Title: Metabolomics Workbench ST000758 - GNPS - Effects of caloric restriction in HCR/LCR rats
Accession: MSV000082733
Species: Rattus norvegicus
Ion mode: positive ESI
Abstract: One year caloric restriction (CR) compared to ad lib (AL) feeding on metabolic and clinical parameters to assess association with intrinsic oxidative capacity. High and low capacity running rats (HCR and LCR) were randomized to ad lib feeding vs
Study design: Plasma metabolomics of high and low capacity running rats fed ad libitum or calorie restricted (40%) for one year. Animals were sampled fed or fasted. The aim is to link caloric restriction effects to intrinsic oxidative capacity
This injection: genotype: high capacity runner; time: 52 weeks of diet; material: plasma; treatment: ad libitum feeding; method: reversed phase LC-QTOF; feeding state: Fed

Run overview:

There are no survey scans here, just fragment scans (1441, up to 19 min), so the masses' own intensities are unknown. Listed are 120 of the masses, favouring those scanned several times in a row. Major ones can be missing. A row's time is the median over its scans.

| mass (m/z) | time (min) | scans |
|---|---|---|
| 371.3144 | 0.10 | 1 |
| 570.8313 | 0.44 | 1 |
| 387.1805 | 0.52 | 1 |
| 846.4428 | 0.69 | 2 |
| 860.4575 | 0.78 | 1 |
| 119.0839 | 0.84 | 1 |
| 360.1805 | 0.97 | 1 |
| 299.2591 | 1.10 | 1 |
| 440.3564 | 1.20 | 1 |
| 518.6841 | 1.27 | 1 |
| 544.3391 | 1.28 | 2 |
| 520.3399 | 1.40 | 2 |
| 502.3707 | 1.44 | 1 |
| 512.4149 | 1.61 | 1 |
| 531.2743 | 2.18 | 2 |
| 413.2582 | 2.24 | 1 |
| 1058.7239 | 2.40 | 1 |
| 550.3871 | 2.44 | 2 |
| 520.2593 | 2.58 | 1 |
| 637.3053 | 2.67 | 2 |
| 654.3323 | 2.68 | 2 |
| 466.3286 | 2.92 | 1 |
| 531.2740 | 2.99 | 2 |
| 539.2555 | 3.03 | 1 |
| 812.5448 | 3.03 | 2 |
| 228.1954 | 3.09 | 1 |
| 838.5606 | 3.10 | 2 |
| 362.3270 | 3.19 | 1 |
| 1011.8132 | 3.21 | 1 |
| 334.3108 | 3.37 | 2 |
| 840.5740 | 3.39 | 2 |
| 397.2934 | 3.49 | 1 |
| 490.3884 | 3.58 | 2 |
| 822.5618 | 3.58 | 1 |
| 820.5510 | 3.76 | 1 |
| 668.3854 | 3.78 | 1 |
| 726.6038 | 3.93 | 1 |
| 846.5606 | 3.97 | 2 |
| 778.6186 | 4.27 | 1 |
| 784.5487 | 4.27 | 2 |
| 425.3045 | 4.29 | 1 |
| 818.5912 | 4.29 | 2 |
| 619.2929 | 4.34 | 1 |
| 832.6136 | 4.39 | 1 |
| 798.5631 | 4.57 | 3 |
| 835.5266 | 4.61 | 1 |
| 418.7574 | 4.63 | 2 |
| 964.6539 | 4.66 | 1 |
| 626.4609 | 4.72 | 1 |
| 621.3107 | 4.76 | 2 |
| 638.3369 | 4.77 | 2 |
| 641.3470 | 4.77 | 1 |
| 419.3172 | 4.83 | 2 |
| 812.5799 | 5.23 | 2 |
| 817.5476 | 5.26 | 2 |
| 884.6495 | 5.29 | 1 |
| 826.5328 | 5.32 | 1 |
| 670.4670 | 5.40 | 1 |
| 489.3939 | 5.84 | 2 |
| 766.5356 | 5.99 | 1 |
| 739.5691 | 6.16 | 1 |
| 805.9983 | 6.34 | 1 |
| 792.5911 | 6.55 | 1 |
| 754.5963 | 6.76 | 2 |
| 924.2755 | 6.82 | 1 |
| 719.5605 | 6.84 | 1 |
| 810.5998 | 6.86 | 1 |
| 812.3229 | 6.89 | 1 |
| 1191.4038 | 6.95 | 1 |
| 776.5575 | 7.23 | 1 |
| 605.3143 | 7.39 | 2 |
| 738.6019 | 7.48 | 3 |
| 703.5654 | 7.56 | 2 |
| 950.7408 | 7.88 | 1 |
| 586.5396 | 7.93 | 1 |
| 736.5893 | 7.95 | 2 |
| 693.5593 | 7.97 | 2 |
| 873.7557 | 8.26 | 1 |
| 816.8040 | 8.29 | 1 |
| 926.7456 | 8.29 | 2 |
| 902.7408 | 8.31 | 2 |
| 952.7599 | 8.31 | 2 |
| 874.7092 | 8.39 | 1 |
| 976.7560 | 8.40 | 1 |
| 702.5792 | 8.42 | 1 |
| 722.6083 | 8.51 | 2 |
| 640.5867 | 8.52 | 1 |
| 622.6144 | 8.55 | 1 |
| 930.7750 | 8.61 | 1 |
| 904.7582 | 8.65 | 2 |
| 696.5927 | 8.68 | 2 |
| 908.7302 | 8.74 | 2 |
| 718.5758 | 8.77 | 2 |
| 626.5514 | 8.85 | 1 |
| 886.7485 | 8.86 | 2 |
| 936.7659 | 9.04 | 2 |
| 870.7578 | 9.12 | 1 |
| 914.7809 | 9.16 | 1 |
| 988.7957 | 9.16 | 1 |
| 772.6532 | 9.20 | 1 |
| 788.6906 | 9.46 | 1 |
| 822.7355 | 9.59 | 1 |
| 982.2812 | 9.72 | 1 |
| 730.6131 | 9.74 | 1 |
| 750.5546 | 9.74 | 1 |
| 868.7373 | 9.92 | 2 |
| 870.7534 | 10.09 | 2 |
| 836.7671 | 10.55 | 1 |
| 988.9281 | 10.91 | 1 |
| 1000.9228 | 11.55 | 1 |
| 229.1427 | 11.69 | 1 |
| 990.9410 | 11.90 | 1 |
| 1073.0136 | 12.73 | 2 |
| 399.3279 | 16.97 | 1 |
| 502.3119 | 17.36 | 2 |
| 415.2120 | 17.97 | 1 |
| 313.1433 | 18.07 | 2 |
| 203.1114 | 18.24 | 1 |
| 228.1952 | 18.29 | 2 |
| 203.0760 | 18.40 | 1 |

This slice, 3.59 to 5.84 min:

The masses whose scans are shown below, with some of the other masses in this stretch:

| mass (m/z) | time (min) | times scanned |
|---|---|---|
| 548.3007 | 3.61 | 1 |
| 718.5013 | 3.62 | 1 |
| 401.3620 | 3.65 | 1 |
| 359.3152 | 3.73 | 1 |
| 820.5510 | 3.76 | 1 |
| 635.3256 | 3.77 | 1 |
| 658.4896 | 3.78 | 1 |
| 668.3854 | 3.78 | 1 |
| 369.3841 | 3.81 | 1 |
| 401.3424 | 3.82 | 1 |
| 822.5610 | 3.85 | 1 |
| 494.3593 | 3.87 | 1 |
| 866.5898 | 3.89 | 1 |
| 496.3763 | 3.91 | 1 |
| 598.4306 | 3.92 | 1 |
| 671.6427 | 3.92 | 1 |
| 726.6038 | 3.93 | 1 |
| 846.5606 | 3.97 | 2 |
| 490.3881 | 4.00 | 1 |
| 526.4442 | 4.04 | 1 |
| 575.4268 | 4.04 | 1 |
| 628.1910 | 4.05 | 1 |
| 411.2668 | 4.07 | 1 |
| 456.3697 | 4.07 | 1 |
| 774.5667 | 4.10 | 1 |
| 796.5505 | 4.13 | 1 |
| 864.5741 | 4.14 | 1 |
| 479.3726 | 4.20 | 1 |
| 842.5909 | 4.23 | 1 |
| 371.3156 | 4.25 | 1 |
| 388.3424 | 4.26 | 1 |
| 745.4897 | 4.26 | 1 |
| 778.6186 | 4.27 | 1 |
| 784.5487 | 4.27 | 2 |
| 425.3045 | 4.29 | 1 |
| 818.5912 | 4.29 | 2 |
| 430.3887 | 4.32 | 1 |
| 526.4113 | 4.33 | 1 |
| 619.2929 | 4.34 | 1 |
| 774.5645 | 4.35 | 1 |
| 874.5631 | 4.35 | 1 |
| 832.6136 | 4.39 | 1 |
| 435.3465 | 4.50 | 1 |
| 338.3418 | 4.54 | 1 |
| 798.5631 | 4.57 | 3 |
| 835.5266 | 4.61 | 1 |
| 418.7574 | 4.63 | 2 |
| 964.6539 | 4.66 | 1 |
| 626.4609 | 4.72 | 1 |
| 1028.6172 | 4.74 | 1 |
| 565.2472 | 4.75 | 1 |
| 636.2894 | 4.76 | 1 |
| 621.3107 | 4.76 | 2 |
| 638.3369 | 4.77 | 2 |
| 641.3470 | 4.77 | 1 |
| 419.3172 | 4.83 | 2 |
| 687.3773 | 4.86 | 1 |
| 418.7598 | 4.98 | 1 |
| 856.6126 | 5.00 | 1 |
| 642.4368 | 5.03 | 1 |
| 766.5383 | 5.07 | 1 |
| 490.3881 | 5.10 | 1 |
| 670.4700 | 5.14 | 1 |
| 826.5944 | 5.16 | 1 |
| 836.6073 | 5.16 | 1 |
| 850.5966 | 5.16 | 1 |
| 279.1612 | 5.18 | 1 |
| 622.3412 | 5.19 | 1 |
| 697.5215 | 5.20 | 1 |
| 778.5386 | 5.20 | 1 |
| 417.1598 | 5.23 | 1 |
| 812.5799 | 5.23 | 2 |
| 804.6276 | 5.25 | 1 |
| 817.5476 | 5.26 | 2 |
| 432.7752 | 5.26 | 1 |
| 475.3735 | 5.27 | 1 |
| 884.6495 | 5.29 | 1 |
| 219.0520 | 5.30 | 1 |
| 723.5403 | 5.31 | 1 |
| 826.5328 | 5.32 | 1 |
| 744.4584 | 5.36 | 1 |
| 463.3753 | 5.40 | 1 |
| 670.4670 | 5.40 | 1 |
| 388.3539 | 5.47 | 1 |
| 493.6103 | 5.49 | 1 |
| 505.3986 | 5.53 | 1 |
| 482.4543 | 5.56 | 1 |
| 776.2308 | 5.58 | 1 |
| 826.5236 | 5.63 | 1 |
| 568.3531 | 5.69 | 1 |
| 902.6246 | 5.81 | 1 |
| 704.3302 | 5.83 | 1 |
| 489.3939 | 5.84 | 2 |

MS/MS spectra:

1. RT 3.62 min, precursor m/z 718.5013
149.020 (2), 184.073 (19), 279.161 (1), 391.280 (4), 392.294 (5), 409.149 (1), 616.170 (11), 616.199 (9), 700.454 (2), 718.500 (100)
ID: Best ion formula, uncertain: C38H73NO9P+.

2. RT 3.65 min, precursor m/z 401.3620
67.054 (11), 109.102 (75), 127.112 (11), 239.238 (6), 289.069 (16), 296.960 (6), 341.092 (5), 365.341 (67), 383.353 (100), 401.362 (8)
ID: Ion C24H49O4+, likely [M+H]+ of C24H48O4; structure open. Likely class: Fatty Acyls.
Peak assignments:
67.054 C5H7+
109.102 C8H13+
127.112 C8H15O+
239.238 C16H31O+
365.341 C24H45O2+
383.353 C24H47O3+
401.362 precursor

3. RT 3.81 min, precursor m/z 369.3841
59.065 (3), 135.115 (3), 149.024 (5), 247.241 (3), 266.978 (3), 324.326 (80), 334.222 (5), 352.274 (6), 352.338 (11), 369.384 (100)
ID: Ion C23H49N2O+, likely [M+H]+ of C23H48N2O; structure open.
Peak assignments:
324.326 C21H42NO+
369.384 precursor

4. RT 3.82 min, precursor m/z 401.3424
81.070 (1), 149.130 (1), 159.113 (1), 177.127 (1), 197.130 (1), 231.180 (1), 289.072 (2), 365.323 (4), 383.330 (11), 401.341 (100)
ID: Ion formula C27H45O2+; adduct and structure open. Likely class: Steroids and steroid derivatives.
Peak assignments:
81.070 C6H9+
177.127 C12H17O+
365.323 C27H41+
383.330 C27H43O+
401.341 precursor
Possible structures for C27H44O2 [M+H]+ (probability):
0.27 alfacalcidol, C=C1C(=CC=C2CCCC3(C)C2CCC3C(C)CCCC(C)C)CC(O)CC1O
0.09 cholesta-5,7-dien-3beta,25-diol, CC(CCCC(C)(C)O)C1CCC2C3=CC=C4CC(O)CCC4(C)C3CCC21C
0.07 7-Dehydrocholesterol 5,6-oxide, CC(C)CCCC(C)C1CCC2C3=CC4OC45CC(O)CCC5(C)C3CCC21C
0.04 Calcidiol, C=C1CCC(O)CC1=CC=C1CCCC2(C)C1CCC2C(C)CCCC(C)(C)O
0.53 none of these

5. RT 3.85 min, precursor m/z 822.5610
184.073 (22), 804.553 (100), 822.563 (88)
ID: Likely the lipid PC 38:6;O (C46H80NO9P, [M+H]+).
Peak assignments:
804.553 C46H79NO8P+
822.563 precursor

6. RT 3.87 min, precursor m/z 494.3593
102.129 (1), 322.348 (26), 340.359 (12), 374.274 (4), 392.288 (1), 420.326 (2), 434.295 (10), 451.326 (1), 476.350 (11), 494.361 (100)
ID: Likely the lipid LPE O-20:1 (C25H52NO6P, [M+H]+).
Peak assignments:
322.348 C22H44N+
340.359 C22H46NO+
420.326 C22H47NO4P+
476.350 C25H51NO5P+
494.361 precursor

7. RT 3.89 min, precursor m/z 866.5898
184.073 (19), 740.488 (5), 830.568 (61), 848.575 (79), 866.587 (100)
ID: Best ion formula, uncertain: C48H85NO10P+. Likely class: Glycerophospholipids.
Peak assignments:
184.073 C5H15NO4P+
740.488 C40H71NO9P+
830.568 C48H81NO8P+
866.587 precursor

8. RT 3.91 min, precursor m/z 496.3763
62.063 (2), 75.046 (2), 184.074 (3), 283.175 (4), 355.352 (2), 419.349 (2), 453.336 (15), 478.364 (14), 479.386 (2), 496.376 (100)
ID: Best ion formula, uncertain: C25H55NO6P+. A better scan would help confirm this.
Peak assignments:
184.074 C5H15NO4P+
453.336 C23H50O6P+
478.364 C25H53NO5P+
496.376 precursor

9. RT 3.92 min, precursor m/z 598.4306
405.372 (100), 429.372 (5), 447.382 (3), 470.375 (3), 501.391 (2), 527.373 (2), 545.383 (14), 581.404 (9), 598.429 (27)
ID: Ion C33H60NO8+, likely [M+NH4]+ of C33H56O8; structure open.
Peak assignments:
405.372 C27H49O2+
429.372 C29H49O2+
545.383 C33H53O6+
581.404 C33H57O8+
598.429 precursor
Possible structures for C33H56O8 [M+NH4]+ (probability):
0.21 CCCCCCCCCCCCCCCCCCCCCc1cc(O)cc(OC2OC(C(=O)O)C(O)C(O)C2O)c1 (in silico)
0.79 none of these

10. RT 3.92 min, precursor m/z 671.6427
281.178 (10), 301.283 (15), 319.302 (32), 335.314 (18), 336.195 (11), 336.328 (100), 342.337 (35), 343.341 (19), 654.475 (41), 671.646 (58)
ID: Ion formula C44H83N2O2+; adduct and structure open. A better scan would help confirm this.

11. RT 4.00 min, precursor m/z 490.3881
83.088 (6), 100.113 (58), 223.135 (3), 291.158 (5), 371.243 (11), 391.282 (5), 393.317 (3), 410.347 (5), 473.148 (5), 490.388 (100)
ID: Ion C30H52NO4+, likely [M+H]+ of C30H51NO4; structure open. A better scan would help confirm this.
Peak assignments:
100.113 C6H14N+
291.158 C17H23O4+
393.317 C28H41O+
490.388 precursor

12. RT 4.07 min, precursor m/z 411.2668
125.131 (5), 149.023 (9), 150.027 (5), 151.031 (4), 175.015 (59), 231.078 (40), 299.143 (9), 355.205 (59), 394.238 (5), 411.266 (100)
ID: Best ion formula, uncertain: C23H40O4P+.
Peak assignments:
175.015 C6H8O4P+
231.078 C10H16O4P+
355.205 C19H32O4P+
411.266 precursor
Possible structures for C23H39O4P [M+H]+ (probability):
0.15 CCCCOP(=O)(OCCCC)Oc1ccc(C2CCC(CCC)CC2)cc1 (in silico)
0.85 none of these

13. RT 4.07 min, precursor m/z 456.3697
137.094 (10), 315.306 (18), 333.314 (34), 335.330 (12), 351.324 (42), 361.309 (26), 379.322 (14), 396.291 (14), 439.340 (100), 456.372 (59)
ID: Ion C26H50NO5+, likely [M+NH4]+ of C26H46O5; structure open. A better scan would help confirm this.
Peak assignments:
315.306 C23H39+
333.314 C23H41O+
335.330 C23H43O+
351.324 C23H43O2+
361.309 C24H41O2+
379.322 C24H43O3+
456.372 precursor
Possible structures for C26H46O5 [M+NH4]+ (probability):
0.19 CCCCCCCCCCCCCCCCCC=C1CC(CO)(COC(C)=O)OC1=O
0.81 none of these

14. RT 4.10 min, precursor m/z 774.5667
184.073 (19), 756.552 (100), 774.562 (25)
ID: Likely the lipid PC 34:2;O (C42H80NO9P, [M+H]+).
Peak assignments:
184.073 C5H15NO4P+
756.552 C42H79NO8P+
774.562 precursor

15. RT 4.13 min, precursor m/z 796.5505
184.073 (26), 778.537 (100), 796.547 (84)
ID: Appears at about the same time as scan 14, and the two masses fit one molecule, C42H80NO9P, as [M+H]+ there and [M+Na]+ here. Tentatively the lipid PC 34:2;O (C42H80NO9P, [M+Na]+). This ion alone may not settle the call.
Peak assignments:
778.537 C42H78NNaO8P+
796.547 precursor

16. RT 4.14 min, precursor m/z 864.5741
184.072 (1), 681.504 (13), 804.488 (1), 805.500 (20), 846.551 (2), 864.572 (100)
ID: Likely the lipid PC 38:4;O2 (C46H84NO10P, [M+Na]+).
Peak assignments:
681.504 C43H70O4P+
805.500 C43H75NaO10P+
864.572 precursor

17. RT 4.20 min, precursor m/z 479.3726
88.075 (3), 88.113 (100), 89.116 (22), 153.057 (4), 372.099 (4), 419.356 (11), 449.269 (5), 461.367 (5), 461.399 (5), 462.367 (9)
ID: Best ion formula, uncertain: C29H51O5+. The call may need more than this one scan. Much of the strong signal is not assigned to this ion.

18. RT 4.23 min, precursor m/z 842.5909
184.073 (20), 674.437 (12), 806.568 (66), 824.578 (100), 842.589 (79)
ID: Likely the lipid PC 38:4;O2 (C46H84NO10P, [M+H]+). This ion alone may not settle the call.
Peak assignments:
184.073 C5H15NO4P+
674.437 C35H65NO9P+
806.568 C46H81NO8P+
824.578 C46H83NO9P+
842.589 precursor

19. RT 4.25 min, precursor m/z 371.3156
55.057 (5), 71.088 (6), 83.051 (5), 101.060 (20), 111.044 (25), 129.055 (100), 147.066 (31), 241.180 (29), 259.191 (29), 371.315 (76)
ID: Level 2: Di(2-ethylhexyl) adipate | C22H42O4 | [M+H]+ | CCCCC(CC)COC(=O)CCCCC(=O)OCC(CC)CCCC. Compound class: Lipids and lipid-like molecules / Fatty Acyls.
Peak assignments:
101.060 C5H9O2+
111.044 C6H7O2+
129.055 C6H9O3+
147.066 C6H11O4+
241.180 C14H25O3+ from *C(=O)CCCCC(=O)OCC(CC)CCCC
259.191 C14H27O4+ from *OC(=O)CCCCC(=O)OCC(CC)CCCC
371.315 precursor

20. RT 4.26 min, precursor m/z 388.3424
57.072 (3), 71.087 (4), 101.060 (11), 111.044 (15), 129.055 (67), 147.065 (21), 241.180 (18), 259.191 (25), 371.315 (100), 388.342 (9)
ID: Comes out with scan 19, and together they fit one molecule, C22H42O4, as [M+H]+ there and [M+NH4]+ here. That would make the ion C22H46NO4+.
Peak assignments:
71.087 C5H11+
101.060 C5H9O2+
111.044 C6H7O2+
129.055 C6H9O3+
147.065 C6H11O4+
259.191 C14H27O4+
371.315 C22H43O4+
388.342 precursor

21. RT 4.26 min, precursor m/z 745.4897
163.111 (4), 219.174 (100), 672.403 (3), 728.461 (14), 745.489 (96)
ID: [M+NH4]+ of C44H61N3O6; best candidate, uncertain: CC(C)(C)c1cc(Cn2c(=O)n(Cc3cc(C(C)(C)C)c(O)c(C(C)(C)C)c3)c(=O)n(Cc3cc(C(C)(C)C)c(O)c(C(C)(C)C)c3)c2=O)ccc1O. Likely class: Benzene and substituted derivatives.
Peak assignments:
163.111 C11H15O+
219.174 C15H23O+
728.461 C44H62N3O6+
745.489 precursor
Possible structures for C44H61N3O6 [M+NH4]+ (probability):
0.67 CC(C)(C)c1cc(Cn2c(=O)n(Cc3cc(C(C)(C)C)c(O)c(C(C)(C)C)c3)c(=O)n(Cc3cc(C(C)(C)C)c(O)c(C(C)(C)C)c3)c2=O)ccc1O
0.33 none of these

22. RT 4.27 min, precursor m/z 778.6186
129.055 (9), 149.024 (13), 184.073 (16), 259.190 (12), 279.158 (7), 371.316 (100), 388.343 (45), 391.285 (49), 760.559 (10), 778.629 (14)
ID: Best ion formula, uncertain: C46H84NO8+. This ion alone may not settle the call.
Peak assignments:
129.055 C6H9O3+
149.024 C8H5O3+
259.190 C14H27O4+
279.158 C16H23O4+
371.316 C22H43O4+
388.343 C22H46NO4+
391.285 C24H39O4+
778.629 precursor

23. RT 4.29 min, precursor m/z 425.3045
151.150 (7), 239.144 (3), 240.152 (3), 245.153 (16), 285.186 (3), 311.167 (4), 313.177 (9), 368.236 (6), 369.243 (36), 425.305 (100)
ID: Best ion formula, uncertain: C28H41O3+. A better scan would help confirm this.
Peak assignments:
239.144 C17H19O+
285.186 C19H25O2+
368.236 C24H32O3+•
369.243 C24H33O3+
425.305 precursor

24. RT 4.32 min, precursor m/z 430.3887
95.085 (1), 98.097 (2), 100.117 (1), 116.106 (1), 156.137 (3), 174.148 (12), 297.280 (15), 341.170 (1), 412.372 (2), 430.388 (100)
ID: Ion C25H52NO4+, likely [M+H]+ of C25H51NO4; structure open. Likely class: Fatty Acyls.
Peak assignments:
95.085 C7H11+
98.097 C6H12N+
116.106 C6H14NO+
174.148 C9H20NO2+
297.280 C19H37O2+
430.388 precursor
Possible structures for C25H51NO4 [M+H]+ (probability):
0.17 CCCCCCCCCCCCCCCC(=O)OC(C)CN(CC(C)O)CC(C)O (in silico)
0.83 none of these

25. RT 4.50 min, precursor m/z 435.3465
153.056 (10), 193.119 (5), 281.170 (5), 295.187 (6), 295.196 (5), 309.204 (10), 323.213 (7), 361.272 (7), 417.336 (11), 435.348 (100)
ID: Best ion formula, uncertain: C27H47O4+.

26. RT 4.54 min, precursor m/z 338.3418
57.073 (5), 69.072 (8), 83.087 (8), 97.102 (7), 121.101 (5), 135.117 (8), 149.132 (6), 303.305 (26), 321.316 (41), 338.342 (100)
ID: Ion formula C22H44NO+; adduct and structure open.
Peak assignments:
97.102 C7H13+
121.101 C9H13+
135.117 C10H15+
149.132 C11H17+
303.305 C22H39+
321.316 C22H41O+
338.342 precursor

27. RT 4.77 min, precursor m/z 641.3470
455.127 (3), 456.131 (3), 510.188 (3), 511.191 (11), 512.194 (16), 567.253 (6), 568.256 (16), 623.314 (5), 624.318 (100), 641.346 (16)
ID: Formula candidates: C26H54N2NaO14+, score 0.08.

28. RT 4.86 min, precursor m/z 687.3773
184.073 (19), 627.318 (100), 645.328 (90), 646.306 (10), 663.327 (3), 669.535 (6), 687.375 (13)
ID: Formula candidates: C35H59O11S+, score 0.39.

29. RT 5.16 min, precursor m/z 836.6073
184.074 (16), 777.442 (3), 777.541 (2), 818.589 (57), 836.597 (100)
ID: Best ion formula, uncertain: C48H85NO8P+. What was isolated is the M+2 isotope of that ion.

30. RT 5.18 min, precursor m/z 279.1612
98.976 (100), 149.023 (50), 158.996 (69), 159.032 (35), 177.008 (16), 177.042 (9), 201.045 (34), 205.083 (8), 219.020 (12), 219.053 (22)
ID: Reads as calcium adduct ion (CaC10H27N2O4+).

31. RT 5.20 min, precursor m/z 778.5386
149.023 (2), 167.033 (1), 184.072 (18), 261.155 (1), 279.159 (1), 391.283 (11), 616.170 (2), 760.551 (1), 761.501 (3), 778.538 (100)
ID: Ion formula C44H77NO8P+; adduct and structure open.

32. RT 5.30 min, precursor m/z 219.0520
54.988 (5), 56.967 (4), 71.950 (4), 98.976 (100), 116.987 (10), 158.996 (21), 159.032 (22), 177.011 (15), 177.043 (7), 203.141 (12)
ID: Reads as metal adduct ion.

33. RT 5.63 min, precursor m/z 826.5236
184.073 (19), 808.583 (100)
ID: Best ion formula, uncertain: C44H77NO11P+. Much of the strong signal is not assigned to this ion.

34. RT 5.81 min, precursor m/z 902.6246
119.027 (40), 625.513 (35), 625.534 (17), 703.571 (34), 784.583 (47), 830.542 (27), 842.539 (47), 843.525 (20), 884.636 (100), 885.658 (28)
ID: Unassigned.

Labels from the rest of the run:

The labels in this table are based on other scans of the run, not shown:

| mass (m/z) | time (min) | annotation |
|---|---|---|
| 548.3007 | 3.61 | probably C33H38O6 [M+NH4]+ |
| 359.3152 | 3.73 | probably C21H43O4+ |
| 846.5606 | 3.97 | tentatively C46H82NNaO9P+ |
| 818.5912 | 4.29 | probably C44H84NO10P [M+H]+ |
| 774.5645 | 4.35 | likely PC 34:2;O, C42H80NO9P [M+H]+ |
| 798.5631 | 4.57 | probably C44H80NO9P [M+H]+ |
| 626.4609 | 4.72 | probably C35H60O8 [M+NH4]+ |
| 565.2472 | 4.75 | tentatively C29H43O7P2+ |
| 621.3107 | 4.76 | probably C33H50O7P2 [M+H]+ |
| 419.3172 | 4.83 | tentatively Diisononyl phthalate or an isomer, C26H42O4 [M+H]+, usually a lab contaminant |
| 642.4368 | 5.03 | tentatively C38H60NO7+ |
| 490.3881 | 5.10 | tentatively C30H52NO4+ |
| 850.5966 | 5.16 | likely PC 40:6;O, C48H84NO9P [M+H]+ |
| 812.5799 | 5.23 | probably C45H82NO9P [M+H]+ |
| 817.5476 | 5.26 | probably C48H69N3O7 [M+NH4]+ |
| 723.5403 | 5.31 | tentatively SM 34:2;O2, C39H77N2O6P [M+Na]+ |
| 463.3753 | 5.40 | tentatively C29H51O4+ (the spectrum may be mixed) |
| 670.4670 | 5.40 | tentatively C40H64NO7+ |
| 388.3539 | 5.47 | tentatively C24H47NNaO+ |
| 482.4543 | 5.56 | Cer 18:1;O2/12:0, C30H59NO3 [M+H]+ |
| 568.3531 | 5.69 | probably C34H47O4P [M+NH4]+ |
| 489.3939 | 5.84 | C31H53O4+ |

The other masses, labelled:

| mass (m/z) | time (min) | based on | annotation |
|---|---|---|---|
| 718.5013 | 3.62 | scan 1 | tentatively C38H73NO9P+ |
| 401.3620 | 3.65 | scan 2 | probably C24H48O4 [M+H]+ |
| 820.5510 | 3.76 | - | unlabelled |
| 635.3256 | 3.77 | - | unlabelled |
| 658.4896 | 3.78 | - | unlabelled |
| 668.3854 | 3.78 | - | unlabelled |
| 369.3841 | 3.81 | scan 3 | probably C23H48N2O [M+H]+ |
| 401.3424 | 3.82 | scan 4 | C27H45O2+ |
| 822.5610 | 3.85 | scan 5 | likely PC 38:6;O, C46H80NO9P [M+H]+ |
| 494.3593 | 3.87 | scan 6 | likely LPE O-20:1, C25H52NO6P [M+H]+ |
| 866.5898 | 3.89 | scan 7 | tentatively C48H85NO10P+ |
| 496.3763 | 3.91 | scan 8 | tentatively C25H55NO6P+ |
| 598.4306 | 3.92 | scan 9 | probably C33H56O8 [M+NH4]+ |
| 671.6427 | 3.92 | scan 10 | probably C44H83N2O2+ |
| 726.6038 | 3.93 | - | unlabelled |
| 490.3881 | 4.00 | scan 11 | probably C30H51NO4 [M+H]+ |
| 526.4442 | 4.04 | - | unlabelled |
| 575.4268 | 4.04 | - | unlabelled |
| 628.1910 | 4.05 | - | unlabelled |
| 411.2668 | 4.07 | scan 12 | tentatively C23H40O4P+ |
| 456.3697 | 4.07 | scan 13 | probably C26H46O5 [M+NH4]+ |
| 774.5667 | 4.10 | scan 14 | likely PC 34:2;O, C42H80NO9P [M+H]+ |
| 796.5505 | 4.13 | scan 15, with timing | probably [M+Na]+ of the molecule that gives 774.5667 (likely PC 34:2;O) |
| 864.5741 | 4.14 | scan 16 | likely PC 38:4;O2, C46H84NO10P [M+Na]+ |
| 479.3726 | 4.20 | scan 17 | tentatively C29H51O5+ (the spectrum may be mixed) |
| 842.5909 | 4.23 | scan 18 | likely PC 38:4;O2, C46H84NO10P [M+H]+ |
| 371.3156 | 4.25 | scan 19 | putatively Di(2-ethylhexyl) adipate, C22H42O4 [M+H]+, usually a lab contaminant |
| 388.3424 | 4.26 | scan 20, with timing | probably [M+NH4]+ of the molecule that gives 371.3156 (putatively Di(2-ethylhexyl) adipate), usually a lab contaminant |
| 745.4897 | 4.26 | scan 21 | tentatively CC(C)(C)c1cc(Cn2c(=O)n(Cc3cc(C(C)(C)C)c(O)c(C(C)(C)C)c3)c(=O)n(Cc3cc(C(C)(C)C)c(O)c(C(C)(C)C)c3)c2=O)ccc1O, C44H61N3O6 [M+NH4]+, usually a lab contaminant |
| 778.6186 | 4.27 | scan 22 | tentatively C46H84NO8+ |
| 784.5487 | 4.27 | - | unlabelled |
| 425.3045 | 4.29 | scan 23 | tentatively C28H41O3+ |
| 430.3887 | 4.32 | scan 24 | probably C25H51NO4 [M+H]+ |
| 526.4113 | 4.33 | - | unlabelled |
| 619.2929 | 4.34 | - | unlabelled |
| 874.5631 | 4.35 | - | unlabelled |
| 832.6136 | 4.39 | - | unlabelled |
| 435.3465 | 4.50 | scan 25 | tentatively C27H47O4+ |
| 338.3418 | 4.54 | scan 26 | C22H44NO+ |
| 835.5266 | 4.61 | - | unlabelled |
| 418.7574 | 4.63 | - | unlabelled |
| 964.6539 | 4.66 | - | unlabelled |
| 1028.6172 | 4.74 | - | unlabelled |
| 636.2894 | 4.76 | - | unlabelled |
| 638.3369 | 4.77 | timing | probably [M+NH4]+ of the molecule that gives 621.3107 (C33H50O7P2) |
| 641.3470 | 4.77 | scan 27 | unlabelled |
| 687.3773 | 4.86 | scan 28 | unlabelled |
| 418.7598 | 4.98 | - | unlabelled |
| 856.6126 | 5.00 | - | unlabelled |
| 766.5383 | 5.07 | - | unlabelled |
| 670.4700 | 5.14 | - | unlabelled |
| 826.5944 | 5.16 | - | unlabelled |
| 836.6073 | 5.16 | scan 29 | perhaps an isotope peak of C48H85NO8P+ |
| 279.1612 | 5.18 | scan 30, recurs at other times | probably a calcium adduct ion (perhaps background, or a peak's tail) |
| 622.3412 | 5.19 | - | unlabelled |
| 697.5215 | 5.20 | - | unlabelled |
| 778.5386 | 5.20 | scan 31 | probably C44H77NO8P+ |
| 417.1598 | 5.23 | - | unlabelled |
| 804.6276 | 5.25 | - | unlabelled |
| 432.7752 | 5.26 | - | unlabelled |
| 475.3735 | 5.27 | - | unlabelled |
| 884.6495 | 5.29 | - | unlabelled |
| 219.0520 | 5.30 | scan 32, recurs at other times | probably a metal adduct ion (perhaps background, or a peak's tail) |
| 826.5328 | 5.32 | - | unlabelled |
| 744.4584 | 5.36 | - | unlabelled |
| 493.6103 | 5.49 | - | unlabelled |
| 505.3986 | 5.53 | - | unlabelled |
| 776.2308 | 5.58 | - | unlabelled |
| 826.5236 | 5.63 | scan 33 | tentatively C44H77NO11P+ (the spectrum may be mixed) |
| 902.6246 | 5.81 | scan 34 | unlabelled |
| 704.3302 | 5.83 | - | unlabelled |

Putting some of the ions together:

- At 4.10 min, 2 masses probably come from one molecule, likely PC 34:2;O (C42H80NO9P): 774.5667 [M+H]+ and 796.5505 [M+Na]+.
- At 4.25 min, 2 masses probably come from one molecule, putatively Di(2-ethylhexyl) adipate (C22H42O4), usually a lab contaminant: 371.3156 [M+H]+ and 388.3424 [M+NH4]+.
- At 4.76 min, 2 masses probably come from one molecule, C33H50O7P2: 621.3107 [M+H]+ and 638.3369 [M+NH4]+.